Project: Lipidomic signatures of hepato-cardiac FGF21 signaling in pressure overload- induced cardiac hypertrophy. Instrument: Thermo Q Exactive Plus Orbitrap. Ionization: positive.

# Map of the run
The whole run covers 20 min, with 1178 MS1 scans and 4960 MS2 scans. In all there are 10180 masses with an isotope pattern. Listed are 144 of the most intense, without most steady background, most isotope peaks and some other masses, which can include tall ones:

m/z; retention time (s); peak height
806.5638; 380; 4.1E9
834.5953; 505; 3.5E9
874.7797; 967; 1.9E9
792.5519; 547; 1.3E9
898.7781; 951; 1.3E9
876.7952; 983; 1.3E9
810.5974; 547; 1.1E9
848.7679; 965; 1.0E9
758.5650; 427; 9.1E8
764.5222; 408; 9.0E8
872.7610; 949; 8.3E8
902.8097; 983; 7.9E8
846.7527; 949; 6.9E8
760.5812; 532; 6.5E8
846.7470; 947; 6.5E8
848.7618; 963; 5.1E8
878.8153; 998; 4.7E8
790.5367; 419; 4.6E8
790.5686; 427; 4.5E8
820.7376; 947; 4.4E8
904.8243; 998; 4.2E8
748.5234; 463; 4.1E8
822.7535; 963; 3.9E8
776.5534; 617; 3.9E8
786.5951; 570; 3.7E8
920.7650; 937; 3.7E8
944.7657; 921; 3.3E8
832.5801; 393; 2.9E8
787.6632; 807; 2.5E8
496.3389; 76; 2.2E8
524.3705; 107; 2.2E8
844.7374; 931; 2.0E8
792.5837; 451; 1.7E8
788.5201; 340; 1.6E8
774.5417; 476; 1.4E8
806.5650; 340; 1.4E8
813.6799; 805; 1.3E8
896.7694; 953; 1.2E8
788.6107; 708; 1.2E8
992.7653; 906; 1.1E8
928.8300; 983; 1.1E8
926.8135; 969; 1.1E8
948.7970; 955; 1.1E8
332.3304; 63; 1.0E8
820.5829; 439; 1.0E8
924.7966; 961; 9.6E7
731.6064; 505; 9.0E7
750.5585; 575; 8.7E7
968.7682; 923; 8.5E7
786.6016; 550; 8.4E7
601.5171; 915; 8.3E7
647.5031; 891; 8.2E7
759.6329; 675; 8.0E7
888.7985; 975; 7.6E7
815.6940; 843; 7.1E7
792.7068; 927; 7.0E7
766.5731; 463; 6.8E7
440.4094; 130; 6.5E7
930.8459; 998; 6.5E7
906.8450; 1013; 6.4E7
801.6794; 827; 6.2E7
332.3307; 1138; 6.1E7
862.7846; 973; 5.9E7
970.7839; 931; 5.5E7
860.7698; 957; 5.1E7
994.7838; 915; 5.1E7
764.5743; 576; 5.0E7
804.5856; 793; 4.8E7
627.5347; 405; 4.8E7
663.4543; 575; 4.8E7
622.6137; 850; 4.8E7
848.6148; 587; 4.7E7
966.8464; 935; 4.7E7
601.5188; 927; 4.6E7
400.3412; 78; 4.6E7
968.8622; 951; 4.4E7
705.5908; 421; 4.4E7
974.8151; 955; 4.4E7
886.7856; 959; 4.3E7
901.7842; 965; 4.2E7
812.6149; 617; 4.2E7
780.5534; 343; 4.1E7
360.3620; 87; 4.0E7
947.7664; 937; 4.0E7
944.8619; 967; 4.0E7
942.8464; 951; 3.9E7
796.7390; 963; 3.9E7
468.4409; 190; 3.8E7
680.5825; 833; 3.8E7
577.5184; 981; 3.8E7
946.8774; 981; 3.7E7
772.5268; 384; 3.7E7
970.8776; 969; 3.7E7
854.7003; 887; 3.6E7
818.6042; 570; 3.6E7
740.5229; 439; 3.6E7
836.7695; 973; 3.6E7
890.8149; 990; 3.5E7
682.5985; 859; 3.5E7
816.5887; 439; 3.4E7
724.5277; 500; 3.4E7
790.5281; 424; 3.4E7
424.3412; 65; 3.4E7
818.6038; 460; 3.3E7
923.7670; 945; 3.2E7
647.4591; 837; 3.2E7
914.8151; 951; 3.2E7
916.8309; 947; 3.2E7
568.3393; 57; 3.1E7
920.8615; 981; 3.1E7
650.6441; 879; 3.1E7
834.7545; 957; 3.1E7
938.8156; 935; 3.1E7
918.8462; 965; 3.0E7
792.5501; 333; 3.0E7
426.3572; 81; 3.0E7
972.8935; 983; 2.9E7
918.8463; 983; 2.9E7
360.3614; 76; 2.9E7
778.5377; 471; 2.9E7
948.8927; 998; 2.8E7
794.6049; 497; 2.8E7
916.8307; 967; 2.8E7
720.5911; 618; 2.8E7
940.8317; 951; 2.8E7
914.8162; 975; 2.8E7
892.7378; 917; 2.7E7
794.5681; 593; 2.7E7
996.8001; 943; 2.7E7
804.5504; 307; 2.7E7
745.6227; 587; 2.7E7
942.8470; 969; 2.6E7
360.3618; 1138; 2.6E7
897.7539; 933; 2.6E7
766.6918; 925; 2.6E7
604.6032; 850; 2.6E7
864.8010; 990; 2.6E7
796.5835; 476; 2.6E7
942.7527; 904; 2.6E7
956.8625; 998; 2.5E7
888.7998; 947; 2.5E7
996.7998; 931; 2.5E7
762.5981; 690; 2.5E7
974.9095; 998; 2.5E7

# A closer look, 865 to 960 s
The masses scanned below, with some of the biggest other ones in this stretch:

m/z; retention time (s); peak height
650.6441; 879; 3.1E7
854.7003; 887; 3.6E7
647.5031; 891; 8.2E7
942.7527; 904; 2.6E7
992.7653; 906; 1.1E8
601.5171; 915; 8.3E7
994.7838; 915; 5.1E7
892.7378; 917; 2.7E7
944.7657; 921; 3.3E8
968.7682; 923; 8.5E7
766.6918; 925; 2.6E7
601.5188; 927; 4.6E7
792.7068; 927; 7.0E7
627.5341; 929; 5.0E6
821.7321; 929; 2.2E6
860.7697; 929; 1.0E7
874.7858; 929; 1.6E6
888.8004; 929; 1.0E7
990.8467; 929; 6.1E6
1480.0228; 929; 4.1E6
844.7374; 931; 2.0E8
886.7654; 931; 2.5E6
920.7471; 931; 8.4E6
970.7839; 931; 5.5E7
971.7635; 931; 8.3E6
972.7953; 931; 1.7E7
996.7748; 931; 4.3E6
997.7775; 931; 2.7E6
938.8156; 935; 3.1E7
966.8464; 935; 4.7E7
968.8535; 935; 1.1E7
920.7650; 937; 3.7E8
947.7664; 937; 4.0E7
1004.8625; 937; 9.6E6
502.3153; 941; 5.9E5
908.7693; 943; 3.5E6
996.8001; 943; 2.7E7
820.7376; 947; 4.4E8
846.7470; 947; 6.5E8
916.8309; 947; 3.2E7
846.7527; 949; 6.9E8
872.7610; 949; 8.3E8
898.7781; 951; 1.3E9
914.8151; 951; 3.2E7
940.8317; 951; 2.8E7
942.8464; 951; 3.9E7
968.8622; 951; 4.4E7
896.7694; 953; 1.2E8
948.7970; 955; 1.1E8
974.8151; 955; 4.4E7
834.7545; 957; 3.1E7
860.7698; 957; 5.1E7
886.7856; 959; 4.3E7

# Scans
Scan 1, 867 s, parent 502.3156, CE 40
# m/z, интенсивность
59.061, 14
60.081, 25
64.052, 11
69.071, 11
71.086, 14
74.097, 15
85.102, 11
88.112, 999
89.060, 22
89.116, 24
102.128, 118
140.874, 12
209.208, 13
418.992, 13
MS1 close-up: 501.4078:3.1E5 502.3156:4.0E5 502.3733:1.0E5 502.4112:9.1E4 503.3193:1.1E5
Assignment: Ion formula probably C29H44NO6+. This spectrum alone may not be enough to confirm it. (p = 0.76)

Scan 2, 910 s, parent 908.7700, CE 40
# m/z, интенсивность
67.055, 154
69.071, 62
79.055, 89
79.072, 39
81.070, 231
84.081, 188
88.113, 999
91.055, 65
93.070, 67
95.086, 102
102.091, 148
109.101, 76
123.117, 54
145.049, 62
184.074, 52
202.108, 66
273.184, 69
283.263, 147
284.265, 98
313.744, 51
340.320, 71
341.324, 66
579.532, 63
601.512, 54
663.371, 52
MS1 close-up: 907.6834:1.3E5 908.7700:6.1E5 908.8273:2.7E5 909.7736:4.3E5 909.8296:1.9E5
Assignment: Ion formula probably C58H102NO6+. A better scan would help confirm this. (p = 0.80).
Fragment ions: m/z 67.055 C5H7+; m/z 69.071 C5H9+; m/z 79.055 C6H7+; m/z 81.070 C6H9+; m/z 91.055 C7H7+; m/z 93.070 C7H9+; m/z 95.086 C7H11+; m/z 109.101 C8H13+; m/z 123.117 C9H15+; m/z 145.049 C6H9O4+; m/z 202.108 C9H16NO4+; m/z 273.184 C18H25O2+; m/z 283.263 C18H35O2+

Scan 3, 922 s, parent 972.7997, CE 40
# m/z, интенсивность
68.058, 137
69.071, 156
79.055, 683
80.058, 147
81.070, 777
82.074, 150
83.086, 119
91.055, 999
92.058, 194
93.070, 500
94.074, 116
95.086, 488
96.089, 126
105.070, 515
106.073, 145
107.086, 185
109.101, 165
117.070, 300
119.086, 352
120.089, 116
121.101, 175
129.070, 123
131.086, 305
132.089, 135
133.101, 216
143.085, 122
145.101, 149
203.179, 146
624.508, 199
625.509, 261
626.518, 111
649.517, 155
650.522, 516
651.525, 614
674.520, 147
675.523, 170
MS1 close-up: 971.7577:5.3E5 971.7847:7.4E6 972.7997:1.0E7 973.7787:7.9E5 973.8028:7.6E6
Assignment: Ion formula probably C61H107NNaO6+. Another ion of the same compound would help confirm this. (p = 0.87).
Fragment ions: m/z 69.071 C5H9+; m/z 79.055 C6H7+; m/z 81.070 C6H9+; m/z 83.086 C6H11+; m/z 91.055 C7H7+; m/z 93.070 C7H9+; m/z 95.086 C7H11+; m/z 105.070 C8H9+; m/z 107.086 C8H11+; m/z 109.101 C8H13+; m/z 117.070 C9H9+; m/z 119.086 C9H11+; m/z 121.101 C9H13+; m/z 129.070 C10H9+; m/z 131.086 C10H11+; m/z 133.101 C10H13+; m/z 143.085 C11H11+; m/z 145.101 C11H13+; m/z 203.179 C15H23+; m/z 624.508 C39H69NaO4+•; m/z 649.517 C41H70NaO4+; m/z 675.523 C42H70NNaO4+•

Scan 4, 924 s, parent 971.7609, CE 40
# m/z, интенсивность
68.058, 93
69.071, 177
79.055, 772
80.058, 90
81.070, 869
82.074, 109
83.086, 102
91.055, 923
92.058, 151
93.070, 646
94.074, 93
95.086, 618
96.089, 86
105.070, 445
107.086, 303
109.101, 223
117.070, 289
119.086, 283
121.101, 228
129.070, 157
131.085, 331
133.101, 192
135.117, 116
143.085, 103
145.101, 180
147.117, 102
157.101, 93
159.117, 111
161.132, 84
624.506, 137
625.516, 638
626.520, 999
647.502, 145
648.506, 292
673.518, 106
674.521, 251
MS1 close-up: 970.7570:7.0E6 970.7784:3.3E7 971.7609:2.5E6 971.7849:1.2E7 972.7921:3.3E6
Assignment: Fragments with one fitting formula: 161.132 C12H17+, 159.117 C12H15+, 157.101 C12H13+, 147.117 C11H15+, 145.101 C11H13+, 143.085 C11H11+, 135.117 C10H15+, 133.101 C10H13+, 131.085 C10H11+, 129.070 C10H9+, 121.101 C9H13+, 119.086 C9H11+, 117.070 C9H9+, 109.101 C8H13+, 107.086 C8H11+, 105.070 C8H9+, 95.086 C7H11+, 93.070 C7H9+, 91.055 C7H7+, 83.086 C6H11+, 81.070 C6H9+, 79.055 C6H7+, 69.071 C5H9+. Possible markers: 91.055 (benzyl or tropylium). The spectrum may be mixed.

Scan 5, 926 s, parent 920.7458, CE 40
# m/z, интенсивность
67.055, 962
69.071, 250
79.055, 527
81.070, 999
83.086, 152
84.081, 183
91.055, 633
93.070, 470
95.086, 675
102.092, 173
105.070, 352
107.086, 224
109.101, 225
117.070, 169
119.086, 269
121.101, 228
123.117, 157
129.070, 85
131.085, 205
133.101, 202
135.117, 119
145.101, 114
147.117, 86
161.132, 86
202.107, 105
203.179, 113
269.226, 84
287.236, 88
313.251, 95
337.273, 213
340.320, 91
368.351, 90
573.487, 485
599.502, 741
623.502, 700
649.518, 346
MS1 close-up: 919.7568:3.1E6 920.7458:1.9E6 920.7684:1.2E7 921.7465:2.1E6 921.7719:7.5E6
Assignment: Fragments with one fitting formula: 161.132 C12H17+, 147.117 C11H15+, 145.101 C11H13+, 135.117 C10H15+, 133.101 C10H13+, 131.085 C10H11+, 129.070 C10H9+, 123.117 C9H15+, 121.101 C9H13+, 119.086 C9H11+, 117.070 C9H9+, 109.101 C8H13+, 107.086 C8H11+, 105.070 C8H9+, 95.086 C7H11+, 93.070 C7H9+, 91.055 C7H7+, 84.081 C5H10N+, 83.086 C6H11+, 81.070 C6H9+, 79.055 C6H7+, 69.071 C5H9+, 67.055 C5H7+. Possible markers: 91.055 (benzyl or tropylium), 84.081 (lysine or pipecolate immonium). The spectrum may be mixed.

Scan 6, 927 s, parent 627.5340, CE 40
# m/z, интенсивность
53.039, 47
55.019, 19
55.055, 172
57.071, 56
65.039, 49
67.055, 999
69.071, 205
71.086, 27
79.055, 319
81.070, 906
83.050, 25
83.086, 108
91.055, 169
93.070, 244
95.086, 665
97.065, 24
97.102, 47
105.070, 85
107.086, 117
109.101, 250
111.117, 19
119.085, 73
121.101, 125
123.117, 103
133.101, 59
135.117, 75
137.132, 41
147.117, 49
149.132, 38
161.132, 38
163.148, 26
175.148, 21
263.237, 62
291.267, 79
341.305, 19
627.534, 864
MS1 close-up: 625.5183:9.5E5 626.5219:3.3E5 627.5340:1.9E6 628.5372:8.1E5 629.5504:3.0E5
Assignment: Ion C41H71O4+, likely [M+H-H2O]+ of C41H72O5; structure open. (p = 0.87). Likely class: Glycerolipids.
Fragment ions: m/z 53.039 C4H5+; m/z 55.055 C4H7+; m/z 57.071 C4H9+; m/z 65.039 C5H5+; m/z 67.055 C5H7+; m/z 69.071 C5H9+; m/z 79.055 C6H7+; m/z 81.070 C6H9+; m/z 83.086 C6H11+; m/z 91.055 C7H7+; m/z 93.070 C7H9+; m/z 95.086 C7H11+; m/z 97.102 C7H13+; m/z 105.070 C8H9+; m/z 107.086 C8H11+; m/z 109.101 C8H13+; m/z 119.085 C9H11+; m/z 121.101 C9H13+; m/z 123.117 C9H15+; m/z 133.101 C10H13+; m/z 135.117 C10H15+; m/z 137.132 C10H17+; m/z 147.117 C11H15+; m/z 263.237 C18H31O+; m/z 627.534 precursor

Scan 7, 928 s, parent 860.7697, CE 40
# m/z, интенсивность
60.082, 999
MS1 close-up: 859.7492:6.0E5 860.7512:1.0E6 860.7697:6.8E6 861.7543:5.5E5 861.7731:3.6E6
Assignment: Ion formula probably C54H102NO6+. A better scan would help confirm this. (p = 0.85)

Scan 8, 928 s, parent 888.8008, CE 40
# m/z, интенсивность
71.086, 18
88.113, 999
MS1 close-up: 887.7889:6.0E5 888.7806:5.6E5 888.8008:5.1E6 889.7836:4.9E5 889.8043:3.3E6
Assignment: Ion formula probably C56H106NO6+. (p = 0.83) Likely class: Glycerolipids.

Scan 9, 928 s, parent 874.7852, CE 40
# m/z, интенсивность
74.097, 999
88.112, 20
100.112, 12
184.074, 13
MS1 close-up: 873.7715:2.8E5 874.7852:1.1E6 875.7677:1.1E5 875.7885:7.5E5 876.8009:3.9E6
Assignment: Ion formula probably C55H104NO6+. (p = 0.83)

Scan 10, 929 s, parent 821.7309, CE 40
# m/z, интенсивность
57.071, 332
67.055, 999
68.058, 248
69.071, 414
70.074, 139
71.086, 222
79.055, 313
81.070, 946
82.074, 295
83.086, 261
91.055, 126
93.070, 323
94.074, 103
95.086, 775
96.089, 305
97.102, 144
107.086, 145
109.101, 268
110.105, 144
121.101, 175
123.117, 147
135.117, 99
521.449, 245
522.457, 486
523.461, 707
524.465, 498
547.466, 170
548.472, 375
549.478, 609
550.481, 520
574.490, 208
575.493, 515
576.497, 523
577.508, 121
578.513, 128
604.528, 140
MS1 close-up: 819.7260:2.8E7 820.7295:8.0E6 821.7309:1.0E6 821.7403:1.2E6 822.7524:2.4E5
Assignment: Ion formula probably C50H97N2O6+. Another ion of the same compound would help confirm this. (p = 0.81) The spectrum may be mixed.
Fragment ions: m/z 57.071 C4H9+; m/z 67.055 C5H7+; m/z 69.071 C5H9+; m/z 71.086 C5H11+; m/z 79.055 C6H7+; m/z 81.070 C6H9+; m/z 83.086 C6H11+; m/z 91.055 C7H7+; m/z 93.070 C7H9+; m/z 95.086 C7H11+; m/z 97.102 C7H13+; m/z 107.086 C8H11+; m/z 109.101 C8H13+; m/z 121.101 C9H13+; m/z 123.117 C9H15+; m/z 135.117 C10H15+; m/z 548.472 C34H62NO4+; m/z 549.478 C34H63NO4+•; m/z 575.493 C36H65NO4+•; m/z 576.497 C36H66NO4+; m/z 577.508 C36H67NO4+•; m/z 578.513 C36H68NO4+

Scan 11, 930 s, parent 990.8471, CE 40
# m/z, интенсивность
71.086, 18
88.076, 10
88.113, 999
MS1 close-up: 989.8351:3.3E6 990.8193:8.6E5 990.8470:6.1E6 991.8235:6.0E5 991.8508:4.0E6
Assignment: Ion formula probably C64H112NO6+. (p = 0.83)

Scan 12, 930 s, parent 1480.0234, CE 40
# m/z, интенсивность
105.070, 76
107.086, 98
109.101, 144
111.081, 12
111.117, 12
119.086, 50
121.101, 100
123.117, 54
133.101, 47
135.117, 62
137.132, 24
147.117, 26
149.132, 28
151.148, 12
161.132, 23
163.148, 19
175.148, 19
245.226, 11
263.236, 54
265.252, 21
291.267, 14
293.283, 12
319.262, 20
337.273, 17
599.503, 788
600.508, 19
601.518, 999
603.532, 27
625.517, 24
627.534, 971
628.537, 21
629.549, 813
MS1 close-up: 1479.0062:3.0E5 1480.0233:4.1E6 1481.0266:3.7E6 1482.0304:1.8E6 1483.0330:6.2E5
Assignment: Ion formula C83H149O17P2+; adduct and structure open. Some main peaks are unassigned, so the spectrum may be mixed.

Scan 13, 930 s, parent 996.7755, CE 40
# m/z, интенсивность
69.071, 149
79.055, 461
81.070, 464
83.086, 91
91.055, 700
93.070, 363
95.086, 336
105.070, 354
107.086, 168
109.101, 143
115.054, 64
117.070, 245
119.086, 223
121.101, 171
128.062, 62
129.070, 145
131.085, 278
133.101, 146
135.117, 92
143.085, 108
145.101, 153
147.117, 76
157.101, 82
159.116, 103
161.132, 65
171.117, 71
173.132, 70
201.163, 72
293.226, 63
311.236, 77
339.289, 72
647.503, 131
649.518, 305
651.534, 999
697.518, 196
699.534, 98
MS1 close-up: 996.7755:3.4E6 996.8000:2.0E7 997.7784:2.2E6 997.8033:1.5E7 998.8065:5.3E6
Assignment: Fragments with one fitting formula: 173.132 C13H17+, 161.132 C12H17+, 159.116 C12H15+, 157.101 C12H13+, 147.117 C11H15+, 145.101 C11H13+, 143.085 C11H11+, 135.117 C10H15+, 133.101 C10H13+, 131.085 C10H11+, 129.070 C10H9+, 121.101 C9H13+, 119.086 C9H11+, 117.070 C9H9+, 115.054 C9H7+, 109.101 C8H13+, 107.086 C8H11+, 105.070 C8H9+, 95.086 C7H11+, 93.070 C7H9+, 91.055 C7H7+, 83.086 C6H11+, 81.070 C6H9+, 79.055 C6H7+, 69.071 C5H9+. Possible markers: 91.055 (benzyl or tropylium). The spectrum may be mixed.

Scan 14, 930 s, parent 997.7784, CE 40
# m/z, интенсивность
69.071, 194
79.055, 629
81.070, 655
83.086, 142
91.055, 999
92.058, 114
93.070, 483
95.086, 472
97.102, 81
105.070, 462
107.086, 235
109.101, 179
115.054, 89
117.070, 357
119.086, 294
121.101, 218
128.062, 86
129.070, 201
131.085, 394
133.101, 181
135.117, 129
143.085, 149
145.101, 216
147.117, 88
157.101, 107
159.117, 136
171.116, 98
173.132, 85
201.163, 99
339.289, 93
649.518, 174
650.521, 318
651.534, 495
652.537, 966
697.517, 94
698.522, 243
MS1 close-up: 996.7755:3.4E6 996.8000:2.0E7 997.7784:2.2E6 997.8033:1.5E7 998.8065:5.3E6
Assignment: Fragments with one fitting formula: 159.117 C12H15+, 157.101 C12H13+, 147.117 C11H15+, 145.101 C11H13+, 143.085 C11H11+, 135.117 C10H15+, 133.101 C10H13+, 131.085 C10H11+, 129.070 C10H9+, 121.101 C9H13+, 119.086 C9H11+, 117.070 C9H9+, 115.054 C9H7+, 109.101 C8H13+, 107.086 C8H11+, 105.070 C8H9+, 97.102 C7H13+, 95.086 C7H11+, 93.070 C7H9+, 91.055 C7H7+, 83.086 C6H11+, 81.070 C6H9+, 79.055 C6H7+, 69.071 C5H9+. Possible markers: 91.055 (benzyl or tropylium). The spectrum may be mixed.

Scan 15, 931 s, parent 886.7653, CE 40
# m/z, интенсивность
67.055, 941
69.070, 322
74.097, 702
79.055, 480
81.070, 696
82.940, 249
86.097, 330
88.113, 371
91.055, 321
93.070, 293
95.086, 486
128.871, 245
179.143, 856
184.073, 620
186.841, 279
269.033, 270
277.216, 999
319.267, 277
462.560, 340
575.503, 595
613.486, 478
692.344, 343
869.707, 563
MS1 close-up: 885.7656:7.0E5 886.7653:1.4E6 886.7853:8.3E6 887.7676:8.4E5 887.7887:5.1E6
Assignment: Fragments with one fitting formula: 95.086 C7H11+, 93.070 C7H9+, 91.055 C7H7+, 88.113 C5H14N+, 86.097 C5H12N+, 81.070 C6H9+, 79.055 C6H7+, 74.097 C4H12N+, 69.070 C5H9+, 67.055 C5H7+. Possible markers: 91.055 (benzyl or tropylium). The spectrum may be mixed.

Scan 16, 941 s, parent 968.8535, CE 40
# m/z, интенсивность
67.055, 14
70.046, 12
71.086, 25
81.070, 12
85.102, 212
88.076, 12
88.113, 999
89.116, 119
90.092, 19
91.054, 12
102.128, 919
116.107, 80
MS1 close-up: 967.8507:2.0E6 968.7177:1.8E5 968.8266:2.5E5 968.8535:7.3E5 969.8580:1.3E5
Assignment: Ion formula probably C62H112NO6+. What was isolated is the M+2 isotope of that ion. (p = 0.78)

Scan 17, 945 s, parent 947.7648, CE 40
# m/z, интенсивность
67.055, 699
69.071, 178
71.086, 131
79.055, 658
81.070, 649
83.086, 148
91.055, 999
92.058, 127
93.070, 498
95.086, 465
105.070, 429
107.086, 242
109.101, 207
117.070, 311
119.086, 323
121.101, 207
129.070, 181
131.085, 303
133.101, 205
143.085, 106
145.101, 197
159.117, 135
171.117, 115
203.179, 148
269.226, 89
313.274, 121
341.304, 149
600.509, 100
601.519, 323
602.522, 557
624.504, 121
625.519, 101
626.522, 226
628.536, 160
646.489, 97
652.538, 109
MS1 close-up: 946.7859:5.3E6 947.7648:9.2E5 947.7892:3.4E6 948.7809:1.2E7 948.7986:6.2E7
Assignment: Fragments with one fitting formula: 159.117 C12H15+, 145.101 C11H13+, 143.085 C11H11+, 133.101 C10H13+, 131.085 C10H11+, 129.070 C10H9+, 121.101 C9H13+, 119.086 C9H11+, 117.070 C9H9+, 109.101 C8H13+, 107.086 C8H11+, 105.070 C8H9+, 95.086 C7H11+, 93.070 C7H9+, 91.055 C7H7+, 83.086 C6H11+, 81.070 C6H9+, 79.055 C6H7+, 71.086 C5H11+, 69.071 C5H9+, 67.055 C5H7+. Possible markers: 91.055 (benzyl or tropylium). The spectrum may be mixed.

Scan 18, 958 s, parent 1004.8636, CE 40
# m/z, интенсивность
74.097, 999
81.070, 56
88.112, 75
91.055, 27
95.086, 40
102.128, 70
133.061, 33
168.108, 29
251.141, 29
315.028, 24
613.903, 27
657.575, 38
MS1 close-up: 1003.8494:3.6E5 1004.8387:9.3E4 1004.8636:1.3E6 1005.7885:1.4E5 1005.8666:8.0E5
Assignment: Ion formula probably C65H114NO6+. (p = 0.86). Likely class: Glycerolipids.
Fragment ions: m/z 81.070 C6H9+; m/z 95.086 C7H11+

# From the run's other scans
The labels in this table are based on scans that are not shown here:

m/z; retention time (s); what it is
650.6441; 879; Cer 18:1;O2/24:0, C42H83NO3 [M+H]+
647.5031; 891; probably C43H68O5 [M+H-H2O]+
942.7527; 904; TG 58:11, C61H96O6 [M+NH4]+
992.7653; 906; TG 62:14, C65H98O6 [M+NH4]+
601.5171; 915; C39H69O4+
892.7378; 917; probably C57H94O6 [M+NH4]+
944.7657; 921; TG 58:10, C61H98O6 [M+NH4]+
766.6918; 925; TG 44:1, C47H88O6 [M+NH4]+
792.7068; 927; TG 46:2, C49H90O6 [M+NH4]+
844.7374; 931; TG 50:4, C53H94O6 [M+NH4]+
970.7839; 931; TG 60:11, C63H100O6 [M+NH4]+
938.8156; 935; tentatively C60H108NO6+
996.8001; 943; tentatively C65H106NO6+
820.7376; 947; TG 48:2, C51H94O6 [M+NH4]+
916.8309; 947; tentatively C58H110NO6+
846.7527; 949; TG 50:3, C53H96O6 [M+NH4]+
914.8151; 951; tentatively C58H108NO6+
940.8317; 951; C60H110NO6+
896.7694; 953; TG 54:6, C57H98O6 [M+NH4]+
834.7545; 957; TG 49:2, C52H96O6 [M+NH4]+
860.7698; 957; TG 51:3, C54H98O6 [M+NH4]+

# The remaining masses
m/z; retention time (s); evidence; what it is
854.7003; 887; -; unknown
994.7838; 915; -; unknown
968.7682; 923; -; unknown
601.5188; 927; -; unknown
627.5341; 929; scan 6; probably C41H72O5 [M+H-H2O]+
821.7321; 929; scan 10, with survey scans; probably an isotope peak of 818.7219, and not the ion that its scan alone suggests
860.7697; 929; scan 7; tentatively C54H102NO6+
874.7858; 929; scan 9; tentatively C55H104NO6+
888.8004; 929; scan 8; tentatively C56H106NO6+
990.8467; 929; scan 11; tentatively C64H112NO6+
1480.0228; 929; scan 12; probably C83H149O17P2+ (the spectrum may be mixed)
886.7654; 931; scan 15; unknown
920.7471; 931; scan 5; unknown
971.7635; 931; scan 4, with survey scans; probably an isotope peak of 970.7609
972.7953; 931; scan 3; tentatively C61H107NNaO6+
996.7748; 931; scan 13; unknown
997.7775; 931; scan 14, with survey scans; probably an isotope peak of 996.7748
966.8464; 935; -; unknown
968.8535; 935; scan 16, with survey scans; probably an isotope peak of 966.8464
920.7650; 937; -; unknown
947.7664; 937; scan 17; unknown
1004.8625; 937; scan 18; tentatively C65H114NO6+
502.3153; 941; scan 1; tentatively C29H44NO6+
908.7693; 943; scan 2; tentatively C58H102NO6+
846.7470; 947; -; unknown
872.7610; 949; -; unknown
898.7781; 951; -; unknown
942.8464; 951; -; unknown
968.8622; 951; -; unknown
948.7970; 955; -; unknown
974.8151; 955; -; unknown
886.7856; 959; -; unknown